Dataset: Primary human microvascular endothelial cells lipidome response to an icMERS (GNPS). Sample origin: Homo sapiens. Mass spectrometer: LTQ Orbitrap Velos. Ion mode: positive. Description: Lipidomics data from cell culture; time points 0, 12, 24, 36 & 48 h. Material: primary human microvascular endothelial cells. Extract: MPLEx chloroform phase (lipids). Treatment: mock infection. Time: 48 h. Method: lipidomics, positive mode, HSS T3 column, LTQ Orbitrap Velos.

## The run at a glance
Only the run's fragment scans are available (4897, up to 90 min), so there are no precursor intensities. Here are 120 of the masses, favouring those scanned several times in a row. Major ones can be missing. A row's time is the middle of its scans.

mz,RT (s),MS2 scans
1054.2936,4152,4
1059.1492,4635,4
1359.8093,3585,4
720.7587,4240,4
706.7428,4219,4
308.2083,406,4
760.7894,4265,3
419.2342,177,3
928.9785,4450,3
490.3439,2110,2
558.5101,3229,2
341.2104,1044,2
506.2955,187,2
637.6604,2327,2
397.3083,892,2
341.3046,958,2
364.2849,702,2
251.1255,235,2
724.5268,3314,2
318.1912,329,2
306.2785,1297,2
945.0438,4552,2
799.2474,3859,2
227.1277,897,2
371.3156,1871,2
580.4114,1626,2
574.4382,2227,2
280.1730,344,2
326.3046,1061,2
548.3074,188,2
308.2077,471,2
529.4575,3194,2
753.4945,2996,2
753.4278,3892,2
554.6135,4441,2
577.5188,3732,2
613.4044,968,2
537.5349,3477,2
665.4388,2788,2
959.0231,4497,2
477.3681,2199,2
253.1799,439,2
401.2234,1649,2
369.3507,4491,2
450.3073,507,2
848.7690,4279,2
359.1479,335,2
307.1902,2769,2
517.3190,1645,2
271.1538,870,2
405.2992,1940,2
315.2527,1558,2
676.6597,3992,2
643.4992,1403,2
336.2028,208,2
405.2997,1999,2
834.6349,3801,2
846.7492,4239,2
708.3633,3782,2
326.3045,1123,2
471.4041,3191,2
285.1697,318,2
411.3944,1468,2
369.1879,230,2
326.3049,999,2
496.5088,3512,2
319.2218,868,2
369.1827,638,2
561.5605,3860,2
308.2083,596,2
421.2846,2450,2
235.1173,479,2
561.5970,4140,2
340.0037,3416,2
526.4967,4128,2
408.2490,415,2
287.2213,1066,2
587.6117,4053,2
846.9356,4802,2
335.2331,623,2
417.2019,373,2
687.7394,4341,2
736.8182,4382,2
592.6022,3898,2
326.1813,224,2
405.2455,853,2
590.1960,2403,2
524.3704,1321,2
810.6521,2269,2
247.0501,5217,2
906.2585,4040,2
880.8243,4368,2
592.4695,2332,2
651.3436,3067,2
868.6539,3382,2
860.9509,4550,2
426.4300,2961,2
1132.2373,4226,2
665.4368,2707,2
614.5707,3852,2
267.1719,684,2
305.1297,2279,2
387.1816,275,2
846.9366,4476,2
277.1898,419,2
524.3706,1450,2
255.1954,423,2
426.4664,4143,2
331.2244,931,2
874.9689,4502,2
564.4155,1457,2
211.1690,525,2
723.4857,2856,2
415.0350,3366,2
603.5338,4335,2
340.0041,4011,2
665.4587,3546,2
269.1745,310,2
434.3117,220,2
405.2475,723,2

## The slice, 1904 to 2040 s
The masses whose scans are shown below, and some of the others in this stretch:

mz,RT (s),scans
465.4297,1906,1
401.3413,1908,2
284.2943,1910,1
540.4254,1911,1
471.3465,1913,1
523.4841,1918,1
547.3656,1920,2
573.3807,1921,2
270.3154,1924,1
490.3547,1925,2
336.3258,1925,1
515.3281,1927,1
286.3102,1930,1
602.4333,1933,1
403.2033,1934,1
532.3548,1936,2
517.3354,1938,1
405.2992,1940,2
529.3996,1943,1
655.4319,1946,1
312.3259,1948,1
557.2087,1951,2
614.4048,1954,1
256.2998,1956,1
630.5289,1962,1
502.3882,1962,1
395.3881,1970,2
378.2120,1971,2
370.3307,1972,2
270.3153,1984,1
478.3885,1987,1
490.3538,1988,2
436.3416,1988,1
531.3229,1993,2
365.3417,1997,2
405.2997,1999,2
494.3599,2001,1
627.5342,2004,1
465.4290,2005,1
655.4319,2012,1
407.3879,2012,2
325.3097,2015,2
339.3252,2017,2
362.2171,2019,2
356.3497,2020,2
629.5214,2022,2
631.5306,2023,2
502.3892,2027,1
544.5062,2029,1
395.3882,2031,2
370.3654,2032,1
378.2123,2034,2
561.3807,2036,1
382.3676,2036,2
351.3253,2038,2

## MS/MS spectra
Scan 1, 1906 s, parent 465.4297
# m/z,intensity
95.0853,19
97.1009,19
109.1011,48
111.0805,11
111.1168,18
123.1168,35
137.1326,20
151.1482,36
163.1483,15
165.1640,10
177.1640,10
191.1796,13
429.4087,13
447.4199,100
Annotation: Composition C30H57O3+; not identified further.
Assigned peaks: 95.0853: C7H11+; 97.1009: C7H13+; 109.1011: C8H13+; 111.0805: C7H11O+; 111.1168: C8H15+; 123.1168: C9H15+; 137.1326: C10H17+; 151.1482: C11H19+; 163.1483: C12H19+; 165.1640: C12H21+; 177.1640: C13H21+; 191.1796: C14H23+; 429.4087: C30H53O+ (loss of 2 H2O); 447.4199: C30H55O2+ (loss of H2O)

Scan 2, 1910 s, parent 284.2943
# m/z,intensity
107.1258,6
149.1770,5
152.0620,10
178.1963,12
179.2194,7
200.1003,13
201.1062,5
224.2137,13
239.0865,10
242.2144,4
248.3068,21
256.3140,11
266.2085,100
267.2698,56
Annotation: Tentative composition C18H38NO+.

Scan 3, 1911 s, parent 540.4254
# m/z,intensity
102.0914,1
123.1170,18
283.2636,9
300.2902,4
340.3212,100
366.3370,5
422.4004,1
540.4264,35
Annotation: C31H58NO6+; most likely C31H57NO6 as [M+H]+. No structure assigned. Class: Fatty Acyls.
Assigned peaks: 123.1170: C9H15+; 283.2636: C18H35O2+; 300.2902: C18H38NO2+; 340.3212: C21H42NO2+; 366.3370: C23H44NO2+; 540.4264: C31H58NO6+ (precursor)
Structure candidates for C31H57NO6 [M+H]+, most likely first: CCCCCCCCCCCCCCCC(=O)OCCN1C(C)(C)CC(OC(=O)CCC(=O)O)CC1(C)C (in silico) 0.22; not listed 0.78

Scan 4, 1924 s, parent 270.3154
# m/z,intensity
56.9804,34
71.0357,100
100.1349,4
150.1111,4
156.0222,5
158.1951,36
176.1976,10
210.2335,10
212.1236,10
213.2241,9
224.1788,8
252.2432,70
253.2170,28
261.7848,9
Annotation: Tentative composition C18H40N+. Some main peaks are unassigned, so the spectrum may be mixed.

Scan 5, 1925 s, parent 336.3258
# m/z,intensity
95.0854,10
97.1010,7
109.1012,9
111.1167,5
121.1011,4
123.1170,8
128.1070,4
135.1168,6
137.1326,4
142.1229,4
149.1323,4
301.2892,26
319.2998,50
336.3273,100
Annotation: Composition C22H42NO+; not identified further.
Assigned peaks: 95.0854: C7H11+; 97.1010: C7H13+; 109.1012: C8H13+; 111.1167: C8H15+; 121.1011: C9H13+; 123.1170: C9H15+; 128.1070: C7H14NO+; 135.1168: C10H15+; 137.1326: C10H17+; 142.1229: C8H16NO+; 149.1323: C11H17+; 301.2892: C22H37+ (loss of H2O + NH3); 319.2998: C22H39O+ (loss of NH3); 336.3273: C22H42NO+ (precursor)

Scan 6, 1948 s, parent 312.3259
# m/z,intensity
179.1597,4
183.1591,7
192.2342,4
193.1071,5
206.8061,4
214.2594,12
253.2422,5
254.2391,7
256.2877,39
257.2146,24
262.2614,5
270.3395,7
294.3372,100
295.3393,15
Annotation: Tentative composition C20H42NO+. This scan alone may not settle the call. Some main peaks are unassigned, so the spectrum may be mixed.

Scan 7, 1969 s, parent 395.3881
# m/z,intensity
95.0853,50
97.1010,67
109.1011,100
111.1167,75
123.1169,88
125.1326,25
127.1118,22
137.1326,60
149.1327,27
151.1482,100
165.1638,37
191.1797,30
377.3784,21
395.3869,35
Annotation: C26H51O2+; most likely C26H50O2 as [M+H]+. No structure assigned.
Assigned peaks: 95.0853: C7H11+; 97.1010: C7H13+; 109.1011: C8H13+; 111.1167: C8H15+; 123.1169: C9H15+; 125.1326: C9H17+; 127.1118: C8H15O+; 137.1326: C10H17+; 149.1327: C11H17+; 151.1482: C11H19+; 165.1638: C12H21+; 191.1797: C14H23+; 377.3784: C26H49O+ (loss of H2O); 395.3869: C26H51O2+ (precursor)

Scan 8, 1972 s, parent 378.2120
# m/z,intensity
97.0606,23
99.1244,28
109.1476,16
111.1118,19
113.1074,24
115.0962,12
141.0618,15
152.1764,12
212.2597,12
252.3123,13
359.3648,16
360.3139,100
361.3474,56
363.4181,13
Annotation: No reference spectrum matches. Formula: undetermined. Small ions: 113.1074 C6H13N2+.

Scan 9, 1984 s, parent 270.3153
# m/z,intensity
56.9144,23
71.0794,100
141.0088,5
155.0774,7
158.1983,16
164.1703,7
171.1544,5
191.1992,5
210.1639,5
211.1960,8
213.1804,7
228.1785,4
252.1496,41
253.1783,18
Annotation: Tentative composition C18H40N+. Some main peaks are unassigned, so the spectrum may be mixed.

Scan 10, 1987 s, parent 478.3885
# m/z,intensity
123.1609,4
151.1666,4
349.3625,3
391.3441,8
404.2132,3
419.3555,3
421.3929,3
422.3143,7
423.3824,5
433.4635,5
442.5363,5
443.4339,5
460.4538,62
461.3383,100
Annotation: Tentative composition C29H52NO4+. This scan alone may not settle the call. Some main peaks are unassigned, so the spectrum may be mixed.

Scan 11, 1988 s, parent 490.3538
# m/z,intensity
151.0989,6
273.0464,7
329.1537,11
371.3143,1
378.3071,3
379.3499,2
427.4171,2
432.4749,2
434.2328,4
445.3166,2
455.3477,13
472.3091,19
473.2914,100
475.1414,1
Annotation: Tentative composition C29H48NO5+. This scan alone may not settle the call. Some main peaks are unassigned, so the spectrum may be mixed.

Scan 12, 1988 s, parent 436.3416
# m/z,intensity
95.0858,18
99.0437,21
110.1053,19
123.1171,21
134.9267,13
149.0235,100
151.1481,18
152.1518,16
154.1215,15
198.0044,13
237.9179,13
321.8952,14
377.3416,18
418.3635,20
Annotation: Tentative composition C26H46NO4+. Class: Benzene and substituted derivatives.
Assigned peaks: 95.0858: C7H11+; 99.0437: C5H7O2+; 123.1171: C9H15+; 149.0235: C8H5O3+; 151.1481: C11H19+; 377.3416: C25H45O2+ (loss of CHNO2)

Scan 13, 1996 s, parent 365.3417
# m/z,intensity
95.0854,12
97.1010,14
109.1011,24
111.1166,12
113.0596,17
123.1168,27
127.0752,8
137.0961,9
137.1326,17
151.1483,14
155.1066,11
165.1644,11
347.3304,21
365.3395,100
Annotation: Composition C24H45O2+; not identified further.
Assigned peaks: 95.0854: C7H11+; 97.1010: C7H13+; 109.1011: C8H13+; 111.1166: C8H15+; 113.0596: C6H9O2+; 123.1168: C9H15+; 127.0752: C7H11O2+; 137.0961: C9H13O+; 137.1326: C10H17+; 151.1483: C11H19+; 155.1066: C9H15O2+; 165.1644: C12H21+; 347.3304: C24H43O+ (loss of H2O); 365.3395: C24H45O2+ (precursor)

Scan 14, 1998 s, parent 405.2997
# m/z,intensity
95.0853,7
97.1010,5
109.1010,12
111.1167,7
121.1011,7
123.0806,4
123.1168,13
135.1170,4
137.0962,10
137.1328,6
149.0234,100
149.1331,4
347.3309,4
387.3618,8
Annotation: C25H41O4+; most likely C25H40O4 as [M+H]+. No structure assigned.
Assigned peaks: 95.0853: C7H11+; 97.1010: C7H13+; 109.1010: C8H13+; 111.1167: C8H15+; 121.1011: C9H13+; 123.0806: C8H11O+; 123.1168: C9H15+; 135.1170: C10H15+; 137.0962: C9H13O+; 137.1328: C10H17+; 149.0234: C8H5O3+; 149.1331: C11H17+

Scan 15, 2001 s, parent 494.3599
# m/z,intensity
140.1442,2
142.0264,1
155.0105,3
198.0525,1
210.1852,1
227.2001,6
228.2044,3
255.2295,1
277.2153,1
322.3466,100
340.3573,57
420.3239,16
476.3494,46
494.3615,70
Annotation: Lipid LPE O-20:1 (C25H52NO6P, [M+H]+); chains and positions are not fixed.
Assigned peaks: 227.2001: C14H27O2+; 322.3466: C22H44N+; 340.3573: C22H46NO+; 420.3239: C22H47NO4P+ (loss of C3H6O2); 476.3494: C25H51NO5P+ (loss of H2O); 494.3615: C25H53NO6P+ (precursor)

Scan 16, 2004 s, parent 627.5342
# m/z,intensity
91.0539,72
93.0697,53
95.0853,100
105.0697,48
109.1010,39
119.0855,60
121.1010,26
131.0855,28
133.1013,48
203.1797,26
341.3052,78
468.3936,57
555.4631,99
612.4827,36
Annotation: C41H71O4+; most likely C41H72O5 as [M+H-H2O]+. No structure assigned. Class: Glycerolipids.
Assigned peaks: 91.0539: C7H7+; 93.0697: C7H9+; 95.0853: C7H11+; 105.0697: C8H9+; 109.1010: C8H13+; 119.0855: C9H11+; 121.1010: C9H13+; 131.0855: C10H11+; 133.1013: C10H13+; 203.1797: C15H23+; 341.3052: C21H41O3+; 468.3936: C32H52O2+•

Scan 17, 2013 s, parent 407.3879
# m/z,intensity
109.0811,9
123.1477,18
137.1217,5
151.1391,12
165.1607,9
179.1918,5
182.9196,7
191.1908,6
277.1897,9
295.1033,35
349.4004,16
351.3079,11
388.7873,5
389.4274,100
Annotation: Composition C27H51O2+; not identified further. This scan alone may not settle the call. Some main peaks are unassigned, so the spectrum may be mixed.

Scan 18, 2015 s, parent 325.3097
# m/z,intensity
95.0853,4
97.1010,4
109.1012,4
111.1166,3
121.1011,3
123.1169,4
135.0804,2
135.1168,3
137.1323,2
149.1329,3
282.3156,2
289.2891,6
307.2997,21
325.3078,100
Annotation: C21H41O2+; most likely C21H40O2 as [M+H]+. No structure assigned. Class: Fatty Acyls.
Assigned peaks: 95.0853: C7H11+; 97.1010: C7H13+; 109.1012: C8H13+; 111.1166: C8H15+; 121.1011: C9H13+; 123.1169: C9H15+; 135.1168: C10H15+; 137.1323: C10H17+; 149.1329: C11H17+; 289.2891: C21H37+ (loss of 2 H2O); 307.2997: C21H39O+ (loss of H2O); 325.3078: C21H41O2+ (precursor)

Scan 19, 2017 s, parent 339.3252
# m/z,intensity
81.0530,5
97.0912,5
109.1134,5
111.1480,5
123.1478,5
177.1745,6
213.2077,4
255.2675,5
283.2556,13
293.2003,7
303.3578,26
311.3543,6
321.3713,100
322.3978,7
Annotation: Tentative composition C22H43O2+. Some main peaks are unassigned, so the spectrum may be mixed.

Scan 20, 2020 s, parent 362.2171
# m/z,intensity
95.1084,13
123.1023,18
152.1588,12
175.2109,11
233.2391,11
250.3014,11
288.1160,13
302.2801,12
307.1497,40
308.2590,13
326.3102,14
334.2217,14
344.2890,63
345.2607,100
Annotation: Tentative composition C17H32NO7+. This scan alone may not settle the call. Some main peaks are unassigned, so the spectrum may be mixed.

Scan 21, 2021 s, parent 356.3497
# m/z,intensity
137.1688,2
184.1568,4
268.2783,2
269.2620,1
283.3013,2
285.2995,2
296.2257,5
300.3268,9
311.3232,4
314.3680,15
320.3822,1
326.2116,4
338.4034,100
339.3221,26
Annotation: Tentative composition C22H46NO2+. This scan alone may not settle the call. Some main peaks are unassigned, so the spectrum may be mixed.

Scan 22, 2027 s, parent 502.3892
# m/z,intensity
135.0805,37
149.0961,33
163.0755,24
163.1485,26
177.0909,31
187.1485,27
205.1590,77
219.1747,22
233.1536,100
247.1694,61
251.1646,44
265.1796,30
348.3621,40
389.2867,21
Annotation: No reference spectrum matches. Candidate ion formulas, none certain: C31H52NO4+, score 0.88. If C31H52NO4+: fragment formulas: 348.3621 C24H46N+, 265.1796 C16H25O3+, 251.1646 C15H23O3+, 247.1694 C16H23O2+, 233.1536 C15H21O2+, 219.1747 C15H23O+, 205.1590 C14H21O+, 187.1485 C14H19+, 177.0909 C11H13O2+, 163.1485 C12H19+, 163.0755 C10H11O2+, 149.0961 C10H13O+, 135.0805 C9H11O+.

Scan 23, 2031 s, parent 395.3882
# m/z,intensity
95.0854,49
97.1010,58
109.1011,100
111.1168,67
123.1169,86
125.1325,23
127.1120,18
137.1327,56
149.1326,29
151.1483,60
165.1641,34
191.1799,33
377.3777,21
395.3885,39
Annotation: C26H51O2+; most likely C26H50O2 as [M+H]+. No structure assigned.
Assigned peaks: 95.0854: C7H11+; 97.1010: C7H13+; 109.1011: C8H13+; 111.1168: C8H15+; 123.1169: C9H15+; 125.1325: C9H17+; 127.1120: C8H15O+; 137.1327: C10H17+; 149.1326: C11H17+; 151.1483: C11H19+; 165.1641: C12H21+; 191.1799: C14H23+; 377.3777: C26H49O+ (loss of H2O); 395.3885: C26H51O2+ (precursor)

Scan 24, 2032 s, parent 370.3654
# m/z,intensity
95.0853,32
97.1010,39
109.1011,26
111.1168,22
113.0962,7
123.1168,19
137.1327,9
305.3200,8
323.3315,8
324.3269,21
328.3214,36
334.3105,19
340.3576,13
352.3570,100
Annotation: Formula only (level 4): C23H47NO2, [M+H]+.
Assigned peaks: 95.0853: C7H11+; 97.1010: C7H13+; 109.1011: C8H13+; 111.1168: C8H15+; 113.0962: C7H13O+; 123.1168: C9H15+; 137.1327: C10H17+; 305.3200: C22H41+; 323.3315: C22H43O+ (loss of CH5NO); 324.3269: C21H42NO+ (loss of C2H6O); 328.3214: C20H42NO2+ (loss of C3H6); 340.3576: C22H46NO+ (loss of CH2O); 352.3570: C23H46NO+ (loss of H2O)

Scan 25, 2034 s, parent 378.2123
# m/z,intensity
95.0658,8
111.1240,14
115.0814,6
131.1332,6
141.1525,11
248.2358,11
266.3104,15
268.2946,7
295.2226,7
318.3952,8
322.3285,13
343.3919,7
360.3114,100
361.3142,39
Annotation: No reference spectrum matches. Formula: undetermined.

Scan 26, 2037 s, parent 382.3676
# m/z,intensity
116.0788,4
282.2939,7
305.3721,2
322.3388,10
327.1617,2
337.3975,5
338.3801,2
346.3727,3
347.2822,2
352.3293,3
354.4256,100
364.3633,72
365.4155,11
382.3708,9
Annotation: Tentative composition C24H48NO2+. Some main peaks are unassigned, so the spectrum may be mixed.

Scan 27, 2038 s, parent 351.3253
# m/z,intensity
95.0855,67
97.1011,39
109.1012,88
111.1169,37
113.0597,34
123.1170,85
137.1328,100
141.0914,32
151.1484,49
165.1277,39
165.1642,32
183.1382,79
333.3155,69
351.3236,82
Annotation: Composition C23H43O2+; not identified further.
Assigned peaks: 95.0855: C7H11+; 97.1011: C7H13+; 109.1012: C8H13+; 111.1169: C8H15+; 113.0597: C6H9O2+; 123.1170: C9H15+; 137.1328: C10H17+; 141.0914: C8H13O2+; 151.1484: C11H19+; 165.1277: C11H17O+; 165.1642: C12H21+; 183.1382: C11H19O2+; 333.3155: C23H41O+ (loss of H2O); 351.3236: C23H43O2+ (precursor)

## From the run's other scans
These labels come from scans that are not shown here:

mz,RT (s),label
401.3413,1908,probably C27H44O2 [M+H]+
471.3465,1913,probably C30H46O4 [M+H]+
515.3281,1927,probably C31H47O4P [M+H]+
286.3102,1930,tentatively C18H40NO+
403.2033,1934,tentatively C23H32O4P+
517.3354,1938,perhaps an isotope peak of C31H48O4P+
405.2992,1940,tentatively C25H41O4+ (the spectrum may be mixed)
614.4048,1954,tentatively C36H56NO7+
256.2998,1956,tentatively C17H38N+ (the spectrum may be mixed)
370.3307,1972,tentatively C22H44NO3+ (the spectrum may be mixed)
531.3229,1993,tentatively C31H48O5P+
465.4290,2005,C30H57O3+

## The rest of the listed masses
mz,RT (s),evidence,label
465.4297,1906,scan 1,C30H57O3+
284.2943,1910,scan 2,tentatively C18H38NO+
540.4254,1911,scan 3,probably C31H57NO6 [M+H]+
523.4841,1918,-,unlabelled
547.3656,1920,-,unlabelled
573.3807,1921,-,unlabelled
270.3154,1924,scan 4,tentatively C18H40N+ (the spectrum may be mixed)
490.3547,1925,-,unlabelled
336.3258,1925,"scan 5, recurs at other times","C22H42NO+ (perhaps background, or a peak's tail)"
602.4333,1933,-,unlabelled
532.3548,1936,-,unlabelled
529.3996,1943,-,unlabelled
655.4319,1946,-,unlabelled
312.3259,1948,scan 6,tentatively C20H42NO+ (the spectrum may be mixed)
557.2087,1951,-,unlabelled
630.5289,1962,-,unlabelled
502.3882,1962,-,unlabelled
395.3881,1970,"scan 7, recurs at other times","probably C26H50O2 [M+H]+ (perhaps background, or a peak's tail)"
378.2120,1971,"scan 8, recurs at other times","unlabelled (perhaps background, or a peak's tail)"
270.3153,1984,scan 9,tentatively C18H40N+ (the spectrum may be mixed)
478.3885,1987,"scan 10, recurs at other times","tentatively C29H52NO4+ (the spectrum may be mixed) (perhaps background, or a peak's tail)"
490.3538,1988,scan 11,tentatively C29H48NO5+ (the spectrum may be mixed)
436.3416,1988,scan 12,tentatively C26H46NO4+
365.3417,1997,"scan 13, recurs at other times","C24H45O2+ (perhaps background, or a peak's tail)"
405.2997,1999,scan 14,probably C25H40O4 [M+H]+
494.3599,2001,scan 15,"LPE O-20:1, C25H52NO6P [M+H]+"
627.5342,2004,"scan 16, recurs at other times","probably C41H72O5 [M+H-H2O]+ (perhaps background, or a peak's tail)"
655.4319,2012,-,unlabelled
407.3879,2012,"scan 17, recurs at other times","probably C27H51O2+ (the spectrum may be mixed) (perhaps background, or a peak's tail)"
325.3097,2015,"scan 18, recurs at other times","probably C21H40O2 [M+H]+ (perhaps background, or a peak's tail)"
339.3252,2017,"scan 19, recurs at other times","tentatively C22H43O2+ (the spectrum may be mixed) (perhaps background, or a peak's tail)"
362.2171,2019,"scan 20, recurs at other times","tentatively C17H32NO7+ (the spectrum may be mixed) (perhaps background, or a peak's tail)"
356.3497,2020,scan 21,tentatively C22H46NO2+ (the spectrum may be mixed)
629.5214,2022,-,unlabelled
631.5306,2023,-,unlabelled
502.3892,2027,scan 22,unlabelled
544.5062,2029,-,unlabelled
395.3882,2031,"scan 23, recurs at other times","probably C26H50O2 [M+H]+ (perhaps background, or a peak's tail)"
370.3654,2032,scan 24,probably C23H47NO2 [M+H]+
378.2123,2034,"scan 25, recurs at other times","unlabelled (perhaps background, or a peak's tail)"
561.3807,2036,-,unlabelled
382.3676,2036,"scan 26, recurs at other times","tentatively C24H48NO2+ (the spectrum may be mixed) (perhaps background, or a peak's tail)"
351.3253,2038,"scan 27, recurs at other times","C23H43O2+ (perhaps background, or a peak's tail)"